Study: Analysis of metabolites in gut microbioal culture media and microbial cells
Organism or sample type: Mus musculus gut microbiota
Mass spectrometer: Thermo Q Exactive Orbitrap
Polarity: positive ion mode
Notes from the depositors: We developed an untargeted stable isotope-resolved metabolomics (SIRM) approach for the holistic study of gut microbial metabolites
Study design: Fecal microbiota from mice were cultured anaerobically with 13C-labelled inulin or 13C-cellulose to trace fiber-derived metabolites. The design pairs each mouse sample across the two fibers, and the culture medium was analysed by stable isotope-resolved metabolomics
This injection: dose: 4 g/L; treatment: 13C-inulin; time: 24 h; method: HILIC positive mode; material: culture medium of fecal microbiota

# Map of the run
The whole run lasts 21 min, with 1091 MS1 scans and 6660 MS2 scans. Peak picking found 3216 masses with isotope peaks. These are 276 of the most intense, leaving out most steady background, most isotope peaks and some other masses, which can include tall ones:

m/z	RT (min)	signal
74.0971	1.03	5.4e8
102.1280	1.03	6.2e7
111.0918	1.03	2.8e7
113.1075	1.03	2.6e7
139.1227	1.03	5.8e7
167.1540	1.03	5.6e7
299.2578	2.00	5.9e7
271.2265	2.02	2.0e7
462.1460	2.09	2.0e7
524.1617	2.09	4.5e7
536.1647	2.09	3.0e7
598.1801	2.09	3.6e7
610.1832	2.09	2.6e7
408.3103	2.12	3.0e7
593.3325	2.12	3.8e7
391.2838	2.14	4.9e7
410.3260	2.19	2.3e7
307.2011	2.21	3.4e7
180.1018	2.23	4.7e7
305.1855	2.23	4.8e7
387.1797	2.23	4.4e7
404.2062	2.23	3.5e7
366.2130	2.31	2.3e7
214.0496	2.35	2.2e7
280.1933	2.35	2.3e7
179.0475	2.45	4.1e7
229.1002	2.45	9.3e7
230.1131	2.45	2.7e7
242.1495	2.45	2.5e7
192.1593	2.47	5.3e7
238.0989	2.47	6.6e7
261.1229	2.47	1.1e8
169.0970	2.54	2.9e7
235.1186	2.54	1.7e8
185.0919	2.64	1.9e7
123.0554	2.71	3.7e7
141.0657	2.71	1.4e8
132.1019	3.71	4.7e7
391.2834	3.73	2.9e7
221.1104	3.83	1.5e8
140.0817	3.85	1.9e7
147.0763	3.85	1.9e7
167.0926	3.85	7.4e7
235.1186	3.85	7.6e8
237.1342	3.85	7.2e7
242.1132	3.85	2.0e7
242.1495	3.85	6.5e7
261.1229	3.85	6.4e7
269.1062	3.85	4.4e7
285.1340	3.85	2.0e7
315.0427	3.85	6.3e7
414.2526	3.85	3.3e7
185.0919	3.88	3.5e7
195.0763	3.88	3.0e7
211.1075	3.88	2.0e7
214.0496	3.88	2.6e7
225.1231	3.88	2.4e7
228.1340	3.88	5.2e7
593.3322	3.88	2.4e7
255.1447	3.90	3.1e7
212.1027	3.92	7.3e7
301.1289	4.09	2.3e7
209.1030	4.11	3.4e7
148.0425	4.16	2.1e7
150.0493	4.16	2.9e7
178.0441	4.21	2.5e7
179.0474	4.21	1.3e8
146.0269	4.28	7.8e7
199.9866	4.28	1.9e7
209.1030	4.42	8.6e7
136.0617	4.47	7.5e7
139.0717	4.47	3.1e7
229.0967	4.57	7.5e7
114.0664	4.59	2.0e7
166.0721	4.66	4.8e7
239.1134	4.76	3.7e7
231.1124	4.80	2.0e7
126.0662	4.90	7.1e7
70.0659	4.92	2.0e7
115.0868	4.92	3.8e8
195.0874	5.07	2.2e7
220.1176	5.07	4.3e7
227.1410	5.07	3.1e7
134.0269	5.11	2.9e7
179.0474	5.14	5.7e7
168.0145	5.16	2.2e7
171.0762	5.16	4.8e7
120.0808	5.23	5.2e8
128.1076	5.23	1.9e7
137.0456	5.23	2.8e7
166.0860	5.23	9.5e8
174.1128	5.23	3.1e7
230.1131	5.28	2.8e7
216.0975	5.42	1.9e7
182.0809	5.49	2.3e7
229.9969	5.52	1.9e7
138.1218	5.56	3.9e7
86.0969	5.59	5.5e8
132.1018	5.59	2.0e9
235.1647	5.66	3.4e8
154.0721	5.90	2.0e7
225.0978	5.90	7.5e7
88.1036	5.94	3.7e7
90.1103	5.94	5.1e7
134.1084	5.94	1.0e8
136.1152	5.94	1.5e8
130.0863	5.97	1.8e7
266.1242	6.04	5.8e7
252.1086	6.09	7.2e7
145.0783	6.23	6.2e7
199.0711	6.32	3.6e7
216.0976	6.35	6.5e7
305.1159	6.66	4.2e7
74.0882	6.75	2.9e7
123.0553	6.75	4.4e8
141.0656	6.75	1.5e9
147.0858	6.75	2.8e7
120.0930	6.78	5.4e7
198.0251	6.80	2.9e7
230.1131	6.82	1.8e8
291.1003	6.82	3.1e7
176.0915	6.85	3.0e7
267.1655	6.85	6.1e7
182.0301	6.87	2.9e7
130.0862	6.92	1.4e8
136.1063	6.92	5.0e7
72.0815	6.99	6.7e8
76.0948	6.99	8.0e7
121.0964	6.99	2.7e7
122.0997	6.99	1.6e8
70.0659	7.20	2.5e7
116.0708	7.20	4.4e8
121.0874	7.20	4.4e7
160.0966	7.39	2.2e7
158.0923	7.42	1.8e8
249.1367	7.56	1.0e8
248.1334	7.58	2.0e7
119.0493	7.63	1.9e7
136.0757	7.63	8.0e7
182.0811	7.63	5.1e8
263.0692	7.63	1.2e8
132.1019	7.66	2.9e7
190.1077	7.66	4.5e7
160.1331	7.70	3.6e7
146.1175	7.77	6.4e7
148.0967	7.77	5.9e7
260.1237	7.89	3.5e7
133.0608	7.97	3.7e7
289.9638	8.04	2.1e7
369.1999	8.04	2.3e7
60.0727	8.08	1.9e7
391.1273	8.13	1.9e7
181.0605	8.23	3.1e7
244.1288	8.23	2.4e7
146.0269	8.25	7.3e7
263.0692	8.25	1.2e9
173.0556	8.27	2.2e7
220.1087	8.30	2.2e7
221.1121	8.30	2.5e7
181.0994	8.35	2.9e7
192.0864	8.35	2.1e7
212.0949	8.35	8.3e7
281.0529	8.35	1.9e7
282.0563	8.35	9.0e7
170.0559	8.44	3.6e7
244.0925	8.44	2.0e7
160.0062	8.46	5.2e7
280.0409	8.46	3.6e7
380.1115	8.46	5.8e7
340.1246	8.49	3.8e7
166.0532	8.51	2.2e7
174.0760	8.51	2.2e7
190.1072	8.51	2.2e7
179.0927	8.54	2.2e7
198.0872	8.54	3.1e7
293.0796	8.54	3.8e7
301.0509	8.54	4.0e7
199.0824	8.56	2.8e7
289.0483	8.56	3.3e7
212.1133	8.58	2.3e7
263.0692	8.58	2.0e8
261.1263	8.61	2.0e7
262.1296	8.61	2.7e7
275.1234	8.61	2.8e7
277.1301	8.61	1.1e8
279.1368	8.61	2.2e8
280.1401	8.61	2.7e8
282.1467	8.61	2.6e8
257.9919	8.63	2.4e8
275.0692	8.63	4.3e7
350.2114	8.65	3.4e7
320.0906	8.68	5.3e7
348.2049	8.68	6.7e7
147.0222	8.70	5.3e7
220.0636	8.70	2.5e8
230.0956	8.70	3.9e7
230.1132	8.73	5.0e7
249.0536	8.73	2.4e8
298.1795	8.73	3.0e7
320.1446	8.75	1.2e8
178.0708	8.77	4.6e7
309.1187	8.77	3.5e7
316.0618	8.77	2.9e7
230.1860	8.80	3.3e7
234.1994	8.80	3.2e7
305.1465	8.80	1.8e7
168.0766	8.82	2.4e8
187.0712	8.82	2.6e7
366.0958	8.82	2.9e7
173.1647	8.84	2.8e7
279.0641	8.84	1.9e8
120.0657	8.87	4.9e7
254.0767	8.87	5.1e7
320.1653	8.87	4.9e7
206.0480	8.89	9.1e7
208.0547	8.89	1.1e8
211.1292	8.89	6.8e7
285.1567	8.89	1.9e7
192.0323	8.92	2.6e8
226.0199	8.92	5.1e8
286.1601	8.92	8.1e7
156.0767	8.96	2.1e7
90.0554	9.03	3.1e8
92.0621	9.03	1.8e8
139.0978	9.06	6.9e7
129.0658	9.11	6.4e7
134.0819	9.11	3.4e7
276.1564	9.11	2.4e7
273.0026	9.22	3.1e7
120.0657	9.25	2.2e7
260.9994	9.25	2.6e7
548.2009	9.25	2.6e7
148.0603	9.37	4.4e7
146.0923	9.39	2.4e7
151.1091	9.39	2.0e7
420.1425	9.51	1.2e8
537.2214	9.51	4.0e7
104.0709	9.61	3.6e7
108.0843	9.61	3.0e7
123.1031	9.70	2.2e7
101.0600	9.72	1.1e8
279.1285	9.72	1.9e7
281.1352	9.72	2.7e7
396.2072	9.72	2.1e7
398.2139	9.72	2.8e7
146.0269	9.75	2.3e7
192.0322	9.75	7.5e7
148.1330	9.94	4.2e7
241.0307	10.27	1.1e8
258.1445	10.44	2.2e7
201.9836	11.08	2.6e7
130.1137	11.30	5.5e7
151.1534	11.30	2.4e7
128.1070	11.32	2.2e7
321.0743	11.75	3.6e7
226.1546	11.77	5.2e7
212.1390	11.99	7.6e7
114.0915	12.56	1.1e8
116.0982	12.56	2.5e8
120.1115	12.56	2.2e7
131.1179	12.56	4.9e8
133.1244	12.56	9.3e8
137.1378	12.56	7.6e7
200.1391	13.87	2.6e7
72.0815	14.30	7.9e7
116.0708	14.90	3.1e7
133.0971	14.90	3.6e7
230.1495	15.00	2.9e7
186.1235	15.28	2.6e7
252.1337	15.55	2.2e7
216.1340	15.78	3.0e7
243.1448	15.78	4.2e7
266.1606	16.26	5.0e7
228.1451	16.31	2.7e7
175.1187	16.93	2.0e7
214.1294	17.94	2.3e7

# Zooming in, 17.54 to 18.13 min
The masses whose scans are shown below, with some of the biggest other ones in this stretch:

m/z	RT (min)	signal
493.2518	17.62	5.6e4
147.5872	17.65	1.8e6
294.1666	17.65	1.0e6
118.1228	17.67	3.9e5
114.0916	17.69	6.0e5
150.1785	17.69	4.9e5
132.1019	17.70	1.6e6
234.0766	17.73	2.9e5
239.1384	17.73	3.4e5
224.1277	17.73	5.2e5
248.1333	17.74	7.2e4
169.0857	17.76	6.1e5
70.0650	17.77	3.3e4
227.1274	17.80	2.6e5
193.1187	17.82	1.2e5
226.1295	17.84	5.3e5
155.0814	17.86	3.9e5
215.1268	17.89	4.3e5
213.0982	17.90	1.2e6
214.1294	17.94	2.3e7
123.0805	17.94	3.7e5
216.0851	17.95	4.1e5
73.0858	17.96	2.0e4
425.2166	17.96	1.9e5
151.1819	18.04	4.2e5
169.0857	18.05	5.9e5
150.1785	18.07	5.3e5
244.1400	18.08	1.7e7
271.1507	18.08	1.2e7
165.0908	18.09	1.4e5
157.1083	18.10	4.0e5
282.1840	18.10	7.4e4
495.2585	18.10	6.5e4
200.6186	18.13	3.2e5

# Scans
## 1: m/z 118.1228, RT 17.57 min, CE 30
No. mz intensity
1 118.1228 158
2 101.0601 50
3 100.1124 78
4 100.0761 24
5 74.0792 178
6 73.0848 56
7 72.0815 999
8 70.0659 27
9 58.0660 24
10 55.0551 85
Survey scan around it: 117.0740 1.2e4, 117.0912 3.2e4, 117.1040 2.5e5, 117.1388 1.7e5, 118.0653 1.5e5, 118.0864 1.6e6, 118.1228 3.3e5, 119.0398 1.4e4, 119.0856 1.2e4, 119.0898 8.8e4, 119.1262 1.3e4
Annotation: [M+H]+ of C6H15NO; best candidate, uncertain: N,N-Diethylethanolamine, CCN(CC)CCO. Estimated probability 0.62. Class: Organonitrogen compounds. The spectrum may be mixed.
Peaks: 55.0551 C4H7+; 72.0815 C4H10N+; 100.1124 C6H14N+; 118.1228 precursor
Candidates for C6H15NO [M+H]+, with the chance of each: N,N-Diethylethanolamine, CCN(CC)CCO 0.62; something else 0.38

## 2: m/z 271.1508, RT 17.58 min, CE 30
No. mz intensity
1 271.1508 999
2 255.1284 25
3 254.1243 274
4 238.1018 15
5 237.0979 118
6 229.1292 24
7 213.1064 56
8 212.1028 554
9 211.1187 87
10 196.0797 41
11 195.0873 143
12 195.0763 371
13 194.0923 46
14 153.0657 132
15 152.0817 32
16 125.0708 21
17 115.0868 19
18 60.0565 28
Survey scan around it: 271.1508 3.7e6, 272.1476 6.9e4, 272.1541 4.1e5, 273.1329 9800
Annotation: Ion C10H19N6O3+, likely [M+H]+ of C10H18N6O3; structure open. Estimated probability 0.96. Class: Carboxylic acids and derivatives.
Peaks: 152.0817 C7H10N3O+; 153.0657 C7H9N2O2+; 194.0923 C9H12N3O2+; 195.0873 C8H11N4O2+; 211.1187 C9H15N4O2+; 212.1028 C9H14N3O3+; 229.1292 C9H17N4O3+; 254.1243 C10H16N5O3+; 271.1508 precursor
Candidates for C10H18N6O3 [M+H]+, with the chance of each: N=C(N)NCCCC1NC(=O)C(CC(N)=O)NC1=O (in silico) 0.13; something else 0.87

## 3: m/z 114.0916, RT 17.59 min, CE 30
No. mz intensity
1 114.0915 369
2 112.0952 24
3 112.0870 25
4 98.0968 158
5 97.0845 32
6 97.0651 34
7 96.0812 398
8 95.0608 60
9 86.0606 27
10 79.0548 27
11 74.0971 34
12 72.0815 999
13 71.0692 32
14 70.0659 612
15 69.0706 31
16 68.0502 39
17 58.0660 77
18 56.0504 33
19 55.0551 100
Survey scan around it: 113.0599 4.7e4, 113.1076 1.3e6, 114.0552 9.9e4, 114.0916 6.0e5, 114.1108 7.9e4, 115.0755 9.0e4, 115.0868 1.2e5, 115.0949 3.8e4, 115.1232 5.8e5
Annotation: The ion is C6H12NO+. Estimated probability 1.00.
Peaks: 55.0551 C4H7+; 58.0660 C3H8N+; 70.0659 C4H8N+; 72.0815 C4H10N+; 96.0812 C6H10N+; 114.0915 precursor

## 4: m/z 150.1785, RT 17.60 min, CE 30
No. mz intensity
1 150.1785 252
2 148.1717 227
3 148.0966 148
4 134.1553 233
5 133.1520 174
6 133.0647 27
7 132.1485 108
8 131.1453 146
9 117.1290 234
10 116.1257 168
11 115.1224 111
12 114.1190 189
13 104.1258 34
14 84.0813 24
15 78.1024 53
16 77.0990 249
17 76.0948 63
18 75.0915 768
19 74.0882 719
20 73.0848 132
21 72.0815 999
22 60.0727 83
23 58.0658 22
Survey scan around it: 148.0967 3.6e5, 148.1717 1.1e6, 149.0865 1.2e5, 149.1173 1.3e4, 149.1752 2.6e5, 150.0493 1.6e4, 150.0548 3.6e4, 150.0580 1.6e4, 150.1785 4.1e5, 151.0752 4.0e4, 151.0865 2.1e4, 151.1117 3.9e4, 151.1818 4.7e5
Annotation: Neutral losses: NH3 to 133.1520. No formula scored well. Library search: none.

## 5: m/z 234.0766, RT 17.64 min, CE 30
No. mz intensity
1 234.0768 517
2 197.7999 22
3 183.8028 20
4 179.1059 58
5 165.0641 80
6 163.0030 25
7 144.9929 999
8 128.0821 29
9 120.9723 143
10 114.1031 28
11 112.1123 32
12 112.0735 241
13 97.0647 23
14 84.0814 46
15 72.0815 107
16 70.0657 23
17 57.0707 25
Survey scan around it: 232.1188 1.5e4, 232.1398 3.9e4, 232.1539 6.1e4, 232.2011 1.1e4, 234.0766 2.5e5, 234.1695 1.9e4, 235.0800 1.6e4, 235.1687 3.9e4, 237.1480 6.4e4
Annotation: Ion C7H17NNaO4S+, likely [M+Na]+ of C7H17NO4S; structure open. Estimated probability 0.96. Class: Organic sulfonic acids and derivatives.
Peaks: 72.0815 C4H10N+; 84.0814 C5H10N+; 112.0735 C4H11NNaO+; 144.9929 C3H6NaO3S+; 234.0768 precursor
Candidates for C7H17NO4S [M+Na]+, with the chance of each: C[N+](C)(CCO)CCCS(=O)(=O)[O-] 0.40; CCN(CCO)CCCS(=O)(=O)O (in silico) 0.04; something else 0.56

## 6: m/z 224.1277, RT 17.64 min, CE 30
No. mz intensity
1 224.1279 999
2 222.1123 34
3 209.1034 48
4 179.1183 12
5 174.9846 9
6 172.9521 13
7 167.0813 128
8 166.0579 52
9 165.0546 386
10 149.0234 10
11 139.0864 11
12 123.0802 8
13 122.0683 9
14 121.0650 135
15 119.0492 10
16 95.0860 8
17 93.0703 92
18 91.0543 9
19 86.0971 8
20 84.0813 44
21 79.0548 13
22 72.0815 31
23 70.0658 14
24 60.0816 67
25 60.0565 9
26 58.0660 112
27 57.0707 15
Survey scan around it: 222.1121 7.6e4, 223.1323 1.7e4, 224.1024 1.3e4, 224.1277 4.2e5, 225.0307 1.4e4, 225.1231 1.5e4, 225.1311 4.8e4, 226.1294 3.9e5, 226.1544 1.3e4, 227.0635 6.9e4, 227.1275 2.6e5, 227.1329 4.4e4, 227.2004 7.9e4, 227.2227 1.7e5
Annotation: The ion is C12H18NO3+. Estimated probability 0.99.
Peaks: 57.0707 C4H9+; 58.0660 C3H8N+; 60.0816 C3H10N+; 72.0815 C4H10N+; 84.0813 C5H10N+; 93.0703 C7H9+; 121.0650 C8H9O+; 165.0546 C9H9O3+; 224.1279 precursor

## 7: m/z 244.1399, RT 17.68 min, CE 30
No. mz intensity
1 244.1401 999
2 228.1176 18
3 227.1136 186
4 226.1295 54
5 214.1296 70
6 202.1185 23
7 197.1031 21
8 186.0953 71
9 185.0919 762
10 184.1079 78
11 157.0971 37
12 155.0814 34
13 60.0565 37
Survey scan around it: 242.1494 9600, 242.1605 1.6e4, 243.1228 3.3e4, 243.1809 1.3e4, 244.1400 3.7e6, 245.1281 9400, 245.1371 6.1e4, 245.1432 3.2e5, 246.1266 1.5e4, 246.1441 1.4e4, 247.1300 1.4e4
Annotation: Ion C9H18N5O3+, likely [M+H]+ of C9H17N5O3; structure open. Estimated probability 1.00. Class: Carboxylic acids and derivatives.
Peaks: 155.0814 C7H11N2O2+; 157.0971 C7H13N2O2+; 184.1079 C8H14N3O2+; 185.0919 C8H13N2O3+; 214.1296 C8H16N5O2+; 226.1295 C9H16N5O2+; 227.1136 C9H15N4O3+; 244.1401 precursor
Candidates for C9H17N5O3 [M+H]+, with the chance of each: N=C(N)NCCCC1NC(=O)C(CO)NC1=O (in silico) 0.11; something else 0.89

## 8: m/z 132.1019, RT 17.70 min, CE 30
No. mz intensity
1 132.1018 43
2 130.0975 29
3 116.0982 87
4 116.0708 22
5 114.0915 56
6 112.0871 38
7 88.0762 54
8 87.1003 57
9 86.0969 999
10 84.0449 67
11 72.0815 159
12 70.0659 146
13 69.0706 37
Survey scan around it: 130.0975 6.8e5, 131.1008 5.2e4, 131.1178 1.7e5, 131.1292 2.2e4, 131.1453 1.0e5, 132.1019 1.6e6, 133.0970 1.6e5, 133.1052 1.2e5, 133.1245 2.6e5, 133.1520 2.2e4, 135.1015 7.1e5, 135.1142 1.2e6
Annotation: The ion is C6H14NO2+. Estimated probability 1.00. Class: Carboxylic acids and derivatives. May be an in-source fragment.
Peaks: 70.0659 C4H8N+; 72.0815 C4H10N+; 84.0449 C4H6NO+; 86.0969 C5H12N+; 88.0762 C4H10NO+; 114.0915 C6H12NO+; 132.1018 precursor

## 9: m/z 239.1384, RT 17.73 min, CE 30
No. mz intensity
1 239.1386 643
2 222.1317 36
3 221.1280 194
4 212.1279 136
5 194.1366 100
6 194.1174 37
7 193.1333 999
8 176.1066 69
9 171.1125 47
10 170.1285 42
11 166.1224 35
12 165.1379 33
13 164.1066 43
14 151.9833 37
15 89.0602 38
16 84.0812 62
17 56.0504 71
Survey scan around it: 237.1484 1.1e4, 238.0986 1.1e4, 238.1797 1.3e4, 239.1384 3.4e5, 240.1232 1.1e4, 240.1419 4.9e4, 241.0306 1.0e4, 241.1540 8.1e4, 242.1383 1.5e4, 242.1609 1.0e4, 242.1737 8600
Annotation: The ion is C12H19N2O3+. Estimated probability 0.98.
Peaks: 56.0504 C3H6N+; 84.0812 C5H10N+; 164.1066 C10H14NO+; 171.1125 C8H15N2O2+; 176.1066 C11H14NO+; 193.1333 C11H17N2O+; 212.1279 C11H18NO3+; 221.1280 C12H17N2O2+; 239.1386 precursor

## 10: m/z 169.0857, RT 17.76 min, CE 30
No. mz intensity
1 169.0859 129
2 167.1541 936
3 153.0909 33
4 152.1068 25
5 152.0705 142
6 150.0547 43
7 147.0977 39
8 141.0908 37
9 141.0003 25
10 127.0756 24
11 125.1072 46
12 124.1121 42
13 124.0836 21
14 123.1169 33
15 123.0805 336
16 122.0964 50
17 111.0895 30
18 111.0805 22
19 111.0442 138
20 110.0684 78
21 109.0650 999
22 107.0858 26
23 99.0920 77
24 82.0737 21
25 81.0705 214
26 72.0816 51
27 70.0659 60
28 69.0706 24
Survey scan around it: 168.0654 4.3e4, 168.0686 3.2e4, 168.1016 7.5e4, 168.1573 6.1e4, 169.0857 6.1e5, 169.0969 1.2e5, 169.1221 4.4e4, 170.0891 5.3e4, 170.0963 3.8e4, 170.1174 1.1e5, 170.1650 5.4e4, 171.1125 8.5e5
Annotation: Ion C9H13O3+, likely [M+H]+ of C9H12O3; structure open. Estimated probability 0.90.
Peaks: 81.0705 C6H9+; 109.0650 C7H9O+; 111.0442 C6H7O2+; 123.0805 C8H11O+; 169.0859 precursor

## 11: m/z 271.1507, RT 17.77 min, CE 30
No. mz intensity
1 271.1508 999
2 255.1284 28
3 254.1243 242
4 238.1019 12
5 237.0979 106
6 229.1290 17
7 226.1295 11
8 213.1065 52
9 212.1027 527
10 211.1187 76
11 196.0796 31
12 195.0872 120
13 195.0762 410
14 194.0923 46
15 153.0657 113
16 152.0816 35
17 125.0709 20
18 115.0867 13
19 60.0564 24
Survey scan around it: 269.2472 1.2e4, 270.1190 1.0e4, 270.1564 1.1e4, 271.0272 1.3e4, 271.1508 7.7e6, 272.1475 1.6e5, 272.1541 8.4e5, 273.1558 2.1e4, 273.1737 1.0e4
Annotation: Ion C10H19N6O3+, likely [M+H]+ of C10H18N6O3; structure open. Estimated probability 0.96. Class: Carboxylic acids and derivatives.
Peaks: 152.0816 C7H10N3O+; 153.0657 C7H9N2O2+; 194.0923 C9H12N3O2+; 195.0872 C8H11N4O2+; 211.1187 C9H15N4O2+; 212.1027 C9H14N3O3+; 254.1243 C10H16N5O3+; 271.1508 precursor
Candidates for C10H18N6O3 [M+H]+, with the chance of each: N=C(N)NCCCC1NC(=O)C(CC(N)=O)NC1=O (in silico) 0.13; something else 0.87

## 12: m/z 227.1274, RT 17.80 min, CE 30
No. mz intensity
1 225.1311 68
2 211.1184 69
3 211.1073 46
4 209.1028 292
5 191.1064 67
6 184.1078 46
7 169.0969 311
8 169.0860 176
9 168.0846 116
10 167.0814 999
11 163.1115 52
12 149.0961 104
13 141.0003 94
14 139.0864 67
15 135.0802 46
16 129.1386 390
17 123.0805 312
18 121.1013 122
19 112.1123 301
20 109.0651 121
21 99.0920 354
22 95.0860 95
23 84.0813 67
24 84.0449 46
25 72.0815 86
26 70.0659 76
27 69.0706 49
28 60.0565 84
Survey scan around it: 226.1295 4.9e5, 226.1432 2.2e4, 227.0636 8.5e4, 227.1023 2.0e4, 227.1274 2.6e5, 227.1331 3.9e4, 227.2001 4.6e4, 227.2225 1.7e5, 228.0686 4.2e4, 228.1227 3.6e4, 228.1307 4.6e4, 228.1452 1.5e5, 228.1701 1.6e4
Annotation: Tentative composition C12H19O4+. Some main peaks are unassigned, so the spectrum may be mixed. The spectrum may be mixed.

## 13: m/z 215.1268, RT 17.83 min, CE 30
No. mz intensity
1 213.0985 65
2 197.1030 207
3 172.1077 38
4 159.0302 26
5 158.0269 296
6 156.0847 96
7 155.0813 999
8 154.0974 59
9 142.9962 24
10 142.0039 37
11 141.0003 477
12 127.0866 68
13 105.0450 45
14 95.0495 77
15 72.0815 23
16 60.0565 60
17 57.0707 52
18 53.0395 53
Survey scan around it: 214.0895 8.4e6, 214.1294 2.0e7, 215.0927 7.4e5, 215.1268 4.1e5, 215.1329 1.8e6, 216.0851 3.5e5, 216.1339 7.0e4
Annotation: Fragments with one fitting formula: 154.0974 C7H12N3O+, 95.0495 C6H7O+. No formula scored well. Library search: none. The spectrum may be mixed.

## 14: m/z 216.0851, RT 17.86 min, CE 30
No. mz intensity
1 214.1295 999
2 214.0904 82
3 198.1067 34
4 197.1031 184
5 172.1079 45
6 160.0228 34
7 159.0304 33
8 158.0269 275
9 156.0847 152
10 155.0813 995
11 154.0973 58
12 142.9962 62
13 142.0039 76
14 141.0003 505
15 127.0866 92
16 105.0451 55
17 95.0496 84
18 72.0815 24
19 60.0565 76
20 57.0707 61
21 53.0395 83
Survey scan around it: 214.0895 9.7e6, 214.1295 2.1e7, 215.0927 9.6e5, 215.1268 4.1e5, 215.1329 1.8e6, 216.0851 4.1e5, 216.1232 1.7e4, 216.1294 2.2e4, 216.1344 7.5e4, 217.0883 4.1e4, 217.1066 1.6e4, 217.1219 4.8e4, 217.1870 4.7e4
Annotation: Fragments with one fitting formula: 105.0451 C6H5N2+, 95.0496 C6H7O+. No formula scored well. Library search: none.

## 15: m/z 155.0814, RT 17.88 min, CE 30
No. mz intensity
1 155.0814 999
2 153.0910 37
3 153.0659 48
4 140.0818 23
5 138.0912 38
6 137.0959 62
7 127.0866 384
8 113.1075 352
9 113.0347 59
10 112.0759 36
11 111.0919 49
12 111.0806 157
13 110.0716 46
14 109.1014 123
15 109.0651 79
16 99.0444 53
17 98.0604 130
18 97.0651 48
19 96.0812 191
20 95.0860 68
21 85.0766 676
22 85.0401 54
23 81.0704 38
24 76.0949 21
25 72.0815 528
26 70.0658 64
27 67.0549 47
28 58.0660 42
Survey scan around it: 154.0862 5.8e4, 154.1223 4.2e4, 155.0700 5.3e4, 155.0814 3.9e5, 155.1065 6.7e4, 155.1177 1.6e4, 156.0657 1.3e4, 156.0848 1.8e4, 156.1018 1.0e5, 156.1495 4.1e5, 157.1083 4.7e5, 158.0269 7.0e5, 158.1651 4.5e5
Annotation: Ion C7H11N2O2+, likely [M+H]+ of C7H10N2O2; structure open. Estimated probability 0.78.
Peaks: 58.0660 C3H8N+; 67.0549 C5H7+; 70.0658 C4H8N+; 72.0815 C4H10N+; 81.0704 C6H9+; 85.0401 C3H5N2O+; 85.0766 C4H9N2+; 96.0812 C6H10N+; 97.0651 C6H9O+; 98.0604 C5H8NO+; 99.0444 C5H7O2+; 111.0919 C6H11N2+; 112.0759 C6H10NO+; 113.0347 C4H5N2O2+; 127.0866 C6H11N2O+; 155.0814 precursor

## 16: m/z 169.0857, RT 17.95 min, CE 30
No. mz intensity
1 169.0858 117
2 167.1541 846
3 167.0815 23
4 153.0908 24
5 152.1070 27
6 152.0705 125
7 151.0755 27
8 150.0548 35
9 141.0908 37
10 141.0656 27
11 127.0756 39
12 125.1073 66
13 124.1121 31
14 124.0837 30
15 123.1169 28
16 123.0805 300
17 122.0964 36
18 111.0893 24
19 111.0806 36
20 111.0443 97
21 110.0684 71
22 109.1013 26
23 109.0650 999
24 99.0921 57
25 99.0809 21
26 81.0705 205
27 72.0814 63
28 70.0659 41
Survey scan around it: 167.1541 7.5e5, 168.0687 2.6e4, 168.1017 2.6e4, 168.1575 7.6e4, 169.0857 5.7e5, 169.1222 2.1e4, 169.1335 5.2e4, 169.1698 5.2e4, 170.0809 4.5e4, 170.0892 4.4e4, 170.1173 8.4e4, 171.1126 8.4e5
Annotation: Ion C9H13O3+, likely [M+H]+ of C9H12O3; structure open. Estimated probability 0.90.
Peaks: 81.0705 C6H9+; 109.0650 C7H9O+; 111.0443 C6H7O2+; 123.0805 C8H11O+; 169.0858 precursor

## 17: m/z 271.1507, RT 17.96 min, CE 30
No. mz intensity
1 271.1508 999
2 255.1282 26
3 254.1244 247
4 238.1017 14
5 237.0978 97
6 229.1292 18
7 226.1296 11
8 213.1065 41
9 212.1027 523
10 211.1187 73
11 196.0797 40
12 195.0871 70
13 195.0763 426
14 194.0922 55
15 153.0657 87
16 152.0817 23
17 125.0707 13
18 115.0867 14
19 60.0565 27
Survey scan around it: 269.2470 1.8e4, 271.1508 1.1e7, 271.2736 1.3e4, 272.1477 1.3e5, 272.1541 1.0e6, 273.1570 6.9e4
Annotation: Ion C10H19N6O3+, likely [M+H]+ of C10H18N6O3; structure open. Estimated probability 0.96. Class: Carboxylic acids and derivatives.
Peaks: 152.0817 C7H10N3O+; 153.0657 C7H9N2O2+; 194.0922 C9H12N3O2+; 195.0871 C8H11N4O2+; 211.1187 C9H15N4O2+; 212.1027 C9H14N3O3+; 254.1244 C10H16N5O3+; 271.1508 precursor
Candidates for C10H18N6O3 [M+H]+, with the chance of each: N=C(N)NCCCC1NC(=O)C(CC(N)=O)NC1=O (in silico) 0.13; something else 0.87

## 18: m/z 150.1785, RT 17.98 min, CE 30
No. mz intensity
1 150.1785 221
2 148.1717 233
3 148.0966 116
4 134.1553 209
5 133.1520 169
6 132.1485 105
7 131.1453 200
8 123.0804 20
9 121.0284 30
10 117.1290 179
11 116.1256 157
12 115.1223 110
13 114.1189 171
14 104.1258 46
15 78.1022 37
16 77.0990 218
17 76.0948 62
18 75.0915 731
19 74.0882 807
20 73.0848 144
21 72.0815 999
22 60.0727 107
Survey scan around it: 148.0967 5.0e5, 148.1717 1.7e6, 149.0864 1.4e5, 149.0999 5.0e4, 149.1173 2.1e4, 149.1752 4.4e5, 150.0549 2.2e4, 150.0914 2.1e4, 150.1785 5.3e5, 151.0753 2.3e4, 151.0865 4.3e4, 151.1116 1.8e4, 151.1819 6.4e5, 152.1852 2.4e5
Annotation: Neutral losses: NH3 to 133.1520. No formula scored well. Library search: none.

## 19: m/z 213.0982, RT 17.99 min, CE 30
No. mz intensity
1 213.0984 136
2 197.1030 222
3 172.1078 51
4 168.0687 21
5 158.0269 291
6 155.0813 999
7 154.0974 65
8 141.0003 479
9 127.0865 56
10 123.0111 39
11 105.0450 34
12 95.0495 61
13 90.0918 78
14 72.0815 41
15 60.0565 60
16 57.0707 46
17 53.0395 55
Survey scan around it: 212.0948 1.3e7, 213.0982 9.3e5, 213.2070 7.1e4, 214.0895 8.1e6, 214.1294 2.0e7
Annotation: Tentative composition C7H18NO4S+. The selected precursor is its M+1 isotope peak.

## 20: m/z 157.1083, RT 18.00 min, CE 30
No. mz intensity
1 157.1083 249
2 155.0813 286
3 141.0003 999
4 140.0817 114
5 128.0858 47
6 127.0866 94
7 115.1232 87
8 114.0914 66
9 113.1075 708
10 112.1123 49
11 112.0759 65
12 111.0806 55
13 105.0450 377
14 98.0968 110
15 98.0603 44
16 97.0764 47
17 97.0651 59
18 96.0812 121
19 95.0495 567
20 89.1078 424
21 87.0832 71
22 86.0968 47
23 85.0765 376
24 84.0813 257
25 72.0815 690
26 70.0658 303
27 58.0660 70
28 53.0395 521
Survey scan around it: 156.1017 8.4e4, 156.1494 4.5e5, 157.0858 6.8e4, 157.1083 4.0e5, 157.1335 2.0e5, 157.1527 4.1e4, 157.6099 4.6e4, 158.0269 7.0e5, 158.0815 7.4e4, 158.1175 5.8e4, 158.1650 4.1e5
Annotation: Tentative composition C6H13N4O+. This spectrum alone may not be enough to confirm it. The spectrum may be mixed.

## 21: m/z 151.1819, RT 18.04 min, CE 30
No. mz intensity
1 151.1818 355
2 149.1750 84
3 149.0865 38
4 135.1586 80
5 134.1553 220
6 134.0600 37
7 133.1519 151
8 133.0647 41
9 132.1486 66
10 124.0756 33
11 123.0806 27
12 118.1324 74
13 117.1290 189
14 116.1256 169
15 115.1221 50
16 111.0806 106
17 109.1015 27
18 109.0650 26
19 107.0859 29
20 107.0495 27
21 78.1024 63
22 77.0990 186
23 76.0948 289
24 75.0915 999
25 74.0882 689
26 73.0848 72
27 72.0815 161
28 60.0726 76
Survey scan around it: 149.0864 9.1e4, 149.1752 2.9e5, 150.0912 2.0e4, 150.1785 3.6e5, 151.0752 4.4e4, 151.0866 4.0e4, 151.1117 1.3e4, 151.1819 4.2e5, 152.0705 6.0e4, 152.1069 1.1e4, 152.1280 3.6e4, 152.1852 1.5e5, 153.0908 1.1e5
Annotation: Neutral losses: NH3 to 134.1553. No formula scored well. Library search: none.

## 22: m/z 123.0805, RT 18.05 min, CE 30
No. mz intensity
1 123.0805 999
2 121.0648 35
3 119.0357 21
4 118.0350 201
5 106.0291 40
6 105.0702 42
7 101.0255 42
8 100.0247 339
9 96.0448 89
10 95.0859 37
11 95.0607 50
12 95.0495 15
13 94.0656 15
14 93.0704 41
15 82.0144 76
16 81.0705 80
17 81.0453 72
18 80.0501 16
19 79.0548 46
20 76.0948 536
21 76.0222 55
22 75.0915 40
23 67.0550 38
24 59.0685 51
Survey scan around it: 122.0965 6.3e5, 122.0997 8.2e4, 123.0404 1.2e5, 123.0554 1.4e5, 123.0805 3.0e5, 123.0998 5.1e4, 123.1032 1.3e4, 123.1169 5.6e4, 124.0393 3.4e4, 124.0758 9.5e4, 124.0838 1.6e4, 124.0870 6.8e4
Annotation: Tentative composition C8H11O+. The spectrum may be mixed.

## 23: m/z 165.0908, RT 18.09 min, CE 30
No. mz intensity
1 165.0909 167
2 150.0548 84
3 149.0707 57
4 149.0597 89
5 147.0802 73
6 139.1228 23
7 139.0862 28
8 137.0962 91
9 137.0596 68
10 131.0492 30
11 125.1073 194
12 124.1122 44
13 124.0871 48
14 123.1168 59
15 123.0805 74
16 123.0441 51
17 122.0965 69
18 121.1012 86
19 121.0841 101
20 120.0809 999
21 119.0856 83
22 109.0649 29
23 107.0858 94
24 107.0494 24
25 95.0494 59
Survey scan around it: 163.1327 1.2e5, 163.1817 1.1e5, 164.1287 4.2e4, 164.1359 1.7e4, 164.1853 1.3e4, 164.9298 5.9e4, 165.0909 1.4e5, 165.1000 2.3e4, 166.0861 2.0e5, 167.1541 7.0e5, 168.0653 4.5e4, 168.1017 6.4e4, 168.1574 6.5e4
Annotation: Fragments with one fitting formula: 137.0962 C9H13O+, 123.0805 C8H11O+, 123.0441 C7H7O2+, 121.1012 C9H13+, 120.0809 C8H10N+, 119.0856 C9H11+, 107.0858 C8H11+, 95.0494 C6H7O+. Possible markers: 120.0809 (phenylalanine immonium). No formula scored well. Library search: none.

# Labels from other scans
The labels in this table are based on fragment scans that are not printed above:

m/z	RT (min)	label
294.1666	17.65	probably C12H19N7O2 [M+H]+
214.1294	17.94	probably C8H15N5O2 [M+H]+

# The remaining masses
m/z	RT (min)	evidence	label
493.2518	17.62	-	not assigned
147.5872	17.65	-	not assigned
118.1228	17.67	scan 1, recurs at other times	tentatively N,N-Diethylethanolamine, C6H15NO [M+H]+ (the spectrum may be mixed), usually a lab contaminant (perhaps background, or a peak's tail)
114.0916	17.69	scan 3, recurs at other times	C6H12NO+ (perhaps background, or a peak's tail)
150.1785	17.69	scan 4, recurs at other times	not assigned (perhaps background, or a peak's tail)
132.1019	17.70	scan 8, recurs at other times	C6H14NO2+ (perhaps background, or a peak's tail)
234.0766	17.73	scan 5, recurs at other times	probably C7H17NO4S [M+Na]+ (perhaps background, or a peak's tail)
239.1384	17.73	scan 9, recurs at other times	C12H19N2O3+ (perhaps background, or a peak's tail)
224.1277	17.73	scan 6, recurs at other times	C12H18NO3+ (perhaps background, or a peak's tail)
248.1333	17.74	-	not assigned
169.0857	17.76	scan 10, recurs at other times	probably C9H12O3 [M+H]+ (perhaps background, or a peak's tail)
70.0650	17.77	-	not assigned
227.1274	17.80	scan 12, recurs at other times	tentatively C12H19O4+ (the spectrum may be mixed) (perhaps background, or a peak's tail)
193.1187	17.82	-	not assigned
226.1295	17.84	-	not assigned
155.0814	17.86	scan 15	probably C7H10N2O2 [M+H]+
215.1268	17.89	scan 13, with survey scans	probably an isotope peak of 214.1294
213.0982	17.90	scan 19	perhaps an isotope peak of C7H18NO4S+
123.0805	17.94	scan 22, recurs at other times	tentatively C8H11O+ (the spectrum may be mixed) (perhaps background, or a peak's tail)
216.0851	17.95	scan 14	not assigned
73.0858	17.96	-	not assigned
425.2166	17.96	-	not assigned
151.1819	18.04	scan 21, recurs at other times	not assigned (perhaps background, or a peak's tail)
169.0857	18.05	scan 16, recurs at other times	probably C9H12O3 [M+H]+ (perhaps background, or a peak's tail)
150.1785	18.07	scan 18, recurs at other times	not assigned (perhaps background, or a peak's tail)
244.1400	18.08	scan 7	probably C9H17N5O3 [M+H]+
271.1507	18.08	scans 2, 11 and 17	probably C10H18N6O3 [M+H]+
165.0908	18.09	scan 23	not assigned
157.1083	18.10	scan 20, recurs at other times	tentatively C6H13N4O+ (the spectrum may be mixed) (perhaps background, or a peak's tail)
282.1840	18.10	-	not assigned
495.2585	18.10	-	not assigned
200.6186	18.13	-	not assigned